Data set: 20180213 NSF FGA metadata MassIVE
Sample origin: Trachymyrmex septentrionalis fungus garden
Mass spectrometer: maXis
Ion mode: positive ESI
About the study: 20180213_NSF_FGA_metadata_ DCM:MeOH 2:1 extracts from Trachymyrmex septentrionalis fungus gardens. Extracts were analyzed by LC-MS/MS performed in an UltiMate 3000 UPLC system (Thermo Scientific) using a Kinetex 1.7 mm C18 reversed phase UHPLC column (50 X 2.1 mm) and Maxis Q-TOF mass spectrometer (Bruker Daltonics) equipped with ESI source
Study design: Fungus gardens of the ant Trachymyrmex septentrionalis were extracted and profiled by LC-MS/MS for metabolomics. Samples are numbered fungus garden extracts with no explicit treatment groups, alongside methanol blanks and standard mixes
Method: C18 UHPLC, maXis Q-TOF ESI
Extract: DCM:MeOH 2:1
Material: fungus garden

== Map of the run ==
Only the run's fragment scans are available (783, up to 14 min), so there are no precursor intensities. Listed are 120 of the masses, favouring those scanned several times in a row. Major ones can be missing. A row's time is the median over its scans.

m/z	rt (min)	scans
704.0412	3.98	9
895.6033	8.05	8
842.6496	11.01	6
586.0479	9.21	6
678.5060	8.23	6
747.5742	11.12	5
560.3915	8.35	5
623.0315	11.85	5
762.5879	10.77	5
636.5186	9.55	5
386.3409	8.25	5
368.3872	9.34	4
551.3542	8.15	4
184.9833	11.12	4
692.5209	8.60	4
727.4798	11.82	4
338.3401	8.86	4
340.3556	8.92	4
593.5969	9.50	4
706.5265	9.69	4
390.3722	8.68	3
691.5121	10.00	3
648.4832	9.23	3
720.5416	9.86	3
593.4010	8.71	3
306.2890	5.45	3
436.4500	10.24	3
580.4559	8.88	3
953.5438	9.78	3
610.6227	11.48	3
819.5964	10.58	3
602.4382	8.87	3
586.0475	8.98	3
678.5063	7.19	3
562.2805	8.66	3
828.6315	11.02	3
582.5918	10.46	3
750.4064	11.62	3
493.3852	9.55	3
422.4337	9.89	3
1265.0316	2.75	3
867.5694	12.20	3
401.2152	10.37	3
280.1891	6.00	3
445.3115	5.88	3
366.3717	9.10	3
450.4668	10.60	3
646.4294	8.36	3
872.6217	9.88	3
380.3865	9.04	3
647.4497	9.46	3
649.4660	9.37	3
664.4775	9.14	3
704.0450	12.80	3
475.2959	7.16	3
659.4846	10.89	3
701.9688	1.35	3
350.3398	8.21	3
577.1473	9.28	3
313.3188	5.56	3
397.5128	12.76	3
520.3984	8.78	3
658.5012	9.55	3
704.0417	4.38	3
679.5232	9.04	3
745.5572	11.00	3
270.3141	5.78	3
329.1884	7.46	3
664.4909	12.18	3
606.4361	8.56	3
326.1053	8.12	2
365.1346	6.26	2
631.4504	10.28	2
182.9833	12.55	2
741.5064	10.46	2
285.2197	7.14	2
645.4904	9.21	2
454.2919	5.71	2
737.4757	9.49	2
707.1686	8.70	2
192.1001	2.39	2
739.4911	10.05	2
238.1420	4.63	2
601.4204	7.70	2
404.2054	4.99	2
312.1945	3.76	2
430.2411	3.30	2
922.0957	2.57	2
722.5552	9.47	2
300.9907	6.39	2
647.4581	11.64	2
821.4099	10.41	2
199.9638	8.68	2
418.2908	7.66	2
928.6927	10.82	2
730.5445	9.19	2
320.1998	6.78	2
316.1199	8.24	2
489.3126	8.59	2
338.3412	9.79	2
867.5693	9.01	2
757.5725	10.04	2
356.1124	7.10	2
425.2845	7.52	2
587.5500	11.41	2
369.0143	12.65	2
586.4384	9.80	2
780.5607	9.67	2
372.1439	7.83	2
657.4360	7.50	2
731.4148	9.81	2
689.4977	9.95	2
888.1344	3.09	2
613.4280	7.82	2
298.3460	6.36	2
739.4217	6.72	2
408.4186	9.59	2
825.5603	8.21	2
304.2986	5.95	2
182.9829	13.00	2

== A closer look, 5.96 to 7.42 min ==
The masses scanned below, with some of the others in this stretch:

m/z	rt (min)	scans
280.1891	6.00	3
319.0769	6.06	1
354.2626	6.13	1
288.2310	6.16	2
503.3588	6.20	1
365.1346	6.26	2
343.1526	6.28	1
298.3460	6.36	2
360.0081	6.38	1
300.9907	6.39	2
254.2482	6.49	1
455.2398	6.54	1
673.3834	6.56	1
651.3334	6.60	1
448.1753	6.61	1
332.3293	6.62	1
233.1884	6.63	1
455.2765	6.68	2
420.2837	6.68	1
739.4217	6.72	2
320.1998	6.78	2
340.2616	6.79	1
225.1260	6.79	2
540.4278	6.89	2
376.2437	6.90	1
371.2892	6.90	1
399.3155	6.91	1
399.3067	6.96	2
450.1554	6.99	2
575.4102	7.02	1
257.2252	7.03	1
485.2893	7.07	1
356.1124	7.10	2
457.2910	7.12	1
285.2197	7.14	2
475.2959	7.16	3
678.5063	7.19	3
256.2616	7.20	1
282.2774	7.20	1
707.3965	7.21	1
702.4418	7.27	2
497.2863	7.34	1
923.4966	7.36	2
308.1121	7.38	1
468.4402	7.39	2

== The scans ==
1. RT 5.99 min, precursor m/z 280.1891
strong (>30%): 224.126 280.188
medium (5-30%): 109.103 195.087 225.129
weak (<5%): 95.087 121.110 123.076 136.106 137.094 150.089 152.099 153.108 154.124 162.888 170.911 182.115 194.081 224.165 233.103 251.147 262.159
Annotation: Losses from the precursor: C4H8 to 224.126. Composition C16H26NO3+; not identified further. A better scan would help confirm this. Much of the strong signal is not assigned to this ion.

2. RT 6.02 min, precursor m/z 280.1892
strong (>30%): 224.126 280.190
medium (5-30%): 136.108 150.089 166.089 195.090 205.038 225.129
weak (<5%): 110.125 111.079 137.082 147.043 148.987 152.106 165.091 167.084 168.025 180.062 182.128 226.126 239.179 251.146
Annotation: Losses from the precursor: C4H8 to 224.126. Ion C16H26NO3+, likely [M+H]+ of C16H25NO3; structure open. A better scan would help confirm this. (p = 0.80).
Chance of each structure for C16H25NO3 [M+H]+: Axomadol, COc1cccc(C2(O)CC(O)CCC2CN(C)C)c1, p=0.13; none of these, p=0.87

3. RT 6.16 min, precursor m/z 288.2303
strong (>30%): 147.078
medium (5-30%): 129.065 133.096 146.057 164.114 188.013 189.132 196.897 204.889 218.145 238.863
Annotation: Best ion formula, uncertain: C19H30NO+. A better scan would help confirm this. Much of the strong signal is not assigned to this ion.

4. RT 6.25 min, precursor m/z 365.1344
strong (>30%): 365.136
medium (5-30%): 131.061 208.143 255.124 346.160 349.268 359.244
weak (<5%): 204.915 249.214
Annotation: Best ion formula, uncertain: C20H22NaO5+. Another ion of the same compound would help confirm this.

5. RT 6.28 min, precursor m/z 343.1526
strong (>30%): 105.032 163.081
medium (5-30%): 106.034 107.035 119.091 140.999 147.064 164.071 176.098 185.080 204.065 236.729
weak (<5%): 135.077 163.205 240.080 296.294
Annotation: Peaks explained: 185.080 C9H13O4+, 147.064 C6H11O4+, 105.032 C7H5O+. Tentatively Di(propylene glycol) dibenzoate, CC(COCC(C)OC(=O)c1ccccc1)OC(=O)c1ccccc1 (C20H22O5, [M+H]+). (p = 0.64).
Chance of each structure for C20H22O5 [M+H]+: Di(propylene glycol) dibenzoate, CC(COCC(C)OC(=O)c1ccccc1)OC(=O)c1ccccc1, p=0.64; 2-(2-benzoyloxypropoxy)propyl benzoate, CC(COC(=O)c1ccccc1)OCC(C)OC(=O)c1ccccc1, p=0.07; 3-(3-benzoyloxypropoxy)propyl benzoate, O=C(OCCCOCCCOC(=O)c1ccccc1)c1ccccc1, p=0.04; none of these, p=0.25

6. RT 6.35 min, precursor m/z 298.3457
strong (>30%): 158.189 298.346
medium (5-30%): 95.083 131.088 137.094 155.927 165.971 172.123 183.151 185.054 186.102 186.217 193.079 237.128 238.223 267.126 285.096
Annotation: Best ion formula, uncertain: C20H44N+.

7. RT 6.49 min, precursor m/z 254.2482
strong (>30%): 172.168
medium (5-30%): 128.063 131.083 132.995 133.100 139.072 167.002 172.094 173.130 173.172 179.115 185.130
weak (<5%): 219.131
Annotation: Composition C16H32NO+; not identified further. A better scan would help confirm this. (p = 0.95).
Chance of each structure for C16H31NO [M+H]+: N-cyclohexyldecanamide, CCCCCCCCCC(=O)NC1CCCCC1, p=0.20; none of these, p=0.80

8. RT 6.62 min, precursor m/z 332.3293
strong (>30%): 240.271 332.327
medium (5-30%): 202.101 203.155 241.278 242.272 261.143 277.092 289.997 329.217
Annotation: Best ion formula, uncertain: C23H42N+. Much of the strong signal is not assigned to this ion.

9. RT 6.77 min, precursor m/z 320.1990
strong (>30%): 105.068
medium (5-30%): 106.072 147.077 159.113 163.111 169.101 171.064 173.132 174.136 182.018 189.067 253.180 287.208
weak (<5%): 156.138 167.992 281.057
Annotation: Composition C22H26NO+; not identified further. A better scan would help confirm this. Much of the strong signal is not assigned to this ion.

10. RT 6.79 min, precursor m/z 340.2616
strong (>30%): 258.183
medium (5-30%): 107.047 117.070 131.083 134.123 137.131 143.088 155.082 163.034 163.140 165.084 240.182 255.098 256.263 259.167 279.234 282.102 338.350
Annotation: Low-mass fragments fit 117.070 C9H9+. Ranked ion formulas (unconfirmed): C23H34NO+ 0.17. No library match.

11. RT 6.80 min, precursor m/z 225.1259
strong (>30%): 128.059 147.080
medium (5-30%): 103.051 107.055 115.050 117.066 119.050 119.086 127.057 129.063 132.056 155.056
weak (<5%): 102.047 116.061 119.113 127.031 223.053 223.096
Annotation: Losses from the precursor: C6H6 to 147.080. Best ion formula, uncertain: C16H17O+. The call may need more than this one scan. (p = 0.61)

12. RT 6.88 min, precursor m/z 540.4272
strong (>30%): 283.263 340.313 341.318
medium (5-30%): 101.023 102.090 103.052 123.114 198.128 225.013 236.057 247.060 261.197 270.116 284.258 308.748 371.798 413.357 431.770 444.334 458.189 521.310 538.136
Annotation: Composition C31H58NO6+; not identified further. A better scan would help confirm this. Much of the strong signal is not assigned to this ion.

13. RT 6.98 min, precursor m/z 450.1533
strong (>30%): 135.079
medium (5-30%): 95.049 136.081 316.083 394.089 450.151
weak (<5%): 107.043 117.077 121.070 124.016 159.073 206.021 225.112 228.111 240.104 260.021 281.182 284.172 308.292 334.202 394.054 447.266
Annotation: Losses from the precursor: C4H8 to 394.089. Assigned product ions: 394.089 C22H20NO2S2+, 316.083 C17H18NOS2+, 95.049 C6H7O+. Best ion formula, uncertain: C26H28NO2S2+. Much of the strong signal is not assigned to this ion.

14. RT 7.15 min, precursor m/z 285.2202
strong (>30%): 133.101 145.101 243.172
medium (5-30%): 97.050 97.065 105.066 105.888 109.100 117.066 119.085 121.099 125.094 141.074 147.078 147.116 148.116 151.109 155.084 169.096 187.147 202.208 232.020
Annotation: Losses from the precursor: C3H6 to 243.172. Assigned product ions: 243.172 C17H23O+, 145.101 C11H13+, 133.101 C10H13+. Best ion formula, uncertain: C20H29O+. (p = 0.87).
Chance of each structure for C20H28O [M+H]+: 3,4-didehydro retinol, CC(C=CC1=C(C)C=CCC1(C)C)=CC=CC(C)=CCO, p=0.24; none of these, p=0.76

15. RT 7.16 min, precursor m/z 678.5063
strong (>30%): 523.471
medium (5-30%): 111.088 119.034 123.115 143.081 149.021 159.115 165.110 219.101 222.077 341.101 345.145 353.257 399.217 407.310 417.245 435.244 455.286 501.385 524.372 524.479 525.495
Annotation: Assigned product ions: 523.471 C33H63O4+, 219.101 C13H15O3+, 123.115 C9H15+. Best ion formula, uncertain: C36H73NO8P+. (p = 0.84) Class: Glycerophospholipids.

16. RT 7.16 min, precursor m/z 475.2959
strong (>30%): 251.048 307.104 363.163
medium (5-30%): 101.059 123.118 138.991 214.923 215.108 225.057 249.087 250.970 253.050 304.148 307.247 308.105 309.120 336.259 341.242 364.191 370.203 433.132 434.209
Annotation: Best ion formula, uncertain: C28H44O4P+. A better scan would help confirm this. Much of the strong signal is not assigned to this ion.

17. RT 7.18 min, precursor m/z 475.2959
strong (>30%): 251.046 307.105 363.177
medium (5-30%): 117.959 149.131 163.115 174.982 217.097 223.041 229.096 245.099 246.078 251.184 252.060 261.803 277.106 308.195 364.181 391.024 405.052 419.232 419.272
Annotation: Fragment formulas: 419.272 C25H40O3P+, 419.232 C24H36O4P+, 251.046 C12H12O4P+, 217.097 C10H18O3P+. Ion C28H44O4P+, likely [M+H]+ of C28H43O4P; structure open. Much of the strong signal is not assigned to this ion.

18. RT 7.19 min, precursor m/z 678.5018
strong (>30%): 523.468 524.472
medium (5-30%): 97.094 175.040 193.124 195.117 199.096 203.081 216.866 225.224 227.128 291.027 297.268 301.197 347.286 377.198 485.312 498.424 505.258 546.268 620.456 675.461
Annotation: Best ion formula, uncertain: C36H73NO8P+. A better scan would help confirm this. (p = 0.82)

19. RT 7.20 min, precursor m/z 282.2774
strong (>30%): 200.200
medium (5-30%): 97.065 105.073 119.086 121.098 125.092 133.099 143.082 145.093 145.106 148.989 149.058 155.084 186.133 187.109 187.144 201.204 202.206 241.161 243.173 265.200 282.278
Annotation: Best ion formula, uncertain: C18H36NO+. (p = 0.58)

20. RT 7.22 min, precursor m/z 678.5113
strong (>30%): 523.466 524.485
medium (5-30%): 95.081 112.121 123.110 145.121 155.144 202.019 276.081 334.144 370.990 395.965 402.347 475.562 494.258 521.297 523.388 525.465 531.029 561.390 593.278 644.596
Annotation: Best ion formula, uncertain: C36H73NO8P+. A better scan would help confirm this. (p = 0.78)

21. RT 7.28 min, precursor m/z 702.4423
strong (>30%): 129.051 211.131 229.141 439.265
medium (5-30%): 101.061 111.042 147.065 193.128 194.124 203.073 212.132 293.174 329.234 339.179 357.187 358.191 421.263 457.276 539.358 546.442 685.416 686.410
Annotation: Losses from the precursor: NH3 to 685.416. Assigned ions: 439.265 C24H39O7+, 339.179 C18H27O6+, 211.131 C12H19O3+, 111.042 C6H7O2+. Ion C36H64NO12+, likely [M+NH4]+ of C36H60O12; structure open. (p = 0.73)

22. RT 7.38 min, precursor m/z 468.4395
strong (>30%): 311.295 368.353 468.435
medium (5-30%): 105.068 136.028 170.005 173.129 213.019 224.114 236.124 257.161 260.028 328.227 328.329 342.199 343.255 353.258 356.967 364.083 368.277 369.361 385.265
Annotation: Ranked ion formulas (unconfirmed): C29H58NO3+ 0.27. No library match.

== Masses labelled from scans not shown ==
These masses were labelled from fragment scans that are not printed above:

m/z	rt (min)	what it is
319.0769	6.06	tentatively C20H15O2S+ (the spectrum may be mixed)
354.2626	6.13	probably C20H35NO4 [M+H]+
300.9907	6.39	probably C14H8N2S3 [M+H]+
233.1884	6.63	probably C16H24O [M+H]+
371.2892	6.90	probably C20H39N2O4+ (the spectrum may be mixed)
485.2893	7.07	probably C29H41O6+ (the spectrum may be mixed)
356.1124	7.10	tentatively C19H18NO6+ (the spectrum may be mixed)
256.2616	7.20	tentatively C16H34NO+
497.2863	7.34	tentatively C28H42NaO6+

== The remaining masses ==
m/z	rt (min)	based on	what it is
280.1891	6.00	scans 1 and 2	probably C16H25NO3 [M+H]+
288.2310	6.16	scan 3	tentatively C19H30NO+ (the spectrum may be mixed)
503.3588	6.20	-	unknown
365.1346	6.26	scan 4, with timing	probably [M+Na]+ of the molecule that gives 343.1526 (tentatively Di(propylene glycol) dibenzoate), usually a lab contaminant
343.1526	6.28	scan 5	tentatively Di(propylene glycol) dibenzoate, C20H22O5 [M+H]+, usually a lab contaminant
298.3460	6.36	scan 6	tentatively C20H44N+
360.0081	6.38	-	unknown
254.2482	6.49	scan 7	probably C16H32NO+
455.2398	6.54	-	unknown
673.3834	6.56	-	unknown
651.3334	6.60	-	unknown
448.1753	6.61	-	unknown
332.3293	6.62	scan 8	tentatively C23H42N+ (the spectrum may be mixed)
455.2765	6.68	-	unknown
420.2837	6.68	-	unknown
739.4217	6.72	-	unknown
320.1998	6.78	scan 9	probably C22H26NO+ (the spectrum may be mixed)
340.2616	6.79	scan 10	unknown
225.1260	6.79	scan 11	tentatively C16H17O+
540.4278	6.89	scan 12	probably C31H58NO6+ (the spectrum may be mixed)
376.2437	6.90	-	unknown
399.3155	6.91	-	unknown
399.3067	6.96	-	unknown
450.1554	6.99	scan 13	tentatively C26H28NO2S2+ (the spectrum may be mixed)
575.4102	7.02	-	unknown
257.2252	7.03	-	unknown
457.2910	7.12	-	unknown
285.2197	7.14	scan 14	tentatively C20H29O+
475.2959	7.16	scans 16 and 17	probably C28H43O4P [M+H]+ (the spectrum may be mixed)
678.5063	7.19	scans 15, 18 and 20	tentatively C36H73NO8P+
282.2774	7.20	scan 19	tentatively C18H36NO+
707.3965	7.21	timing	probably [M+Na]+ of the molecule that gives 702.4418 (C36H60O12)
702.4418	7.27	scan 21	probably C36H60O12 [M+NH4]+
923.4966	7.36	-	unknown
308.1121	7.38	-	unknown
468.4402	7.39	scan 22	unknown

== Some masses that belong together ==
- At 6.28 min, 2 masses probably come from one molecule, tentatively Di(propylene glycol) dibenzoate (C20H22O5), usually a lab contaminant: 343.1526 [M+H]+ and 365.1346 [M+Na]+.
- At 7.27 min, 2 masses probably come from one molecule, C36H60O12: 702.4418 [M+NH4]+ and 707.3965 [M+Na]+.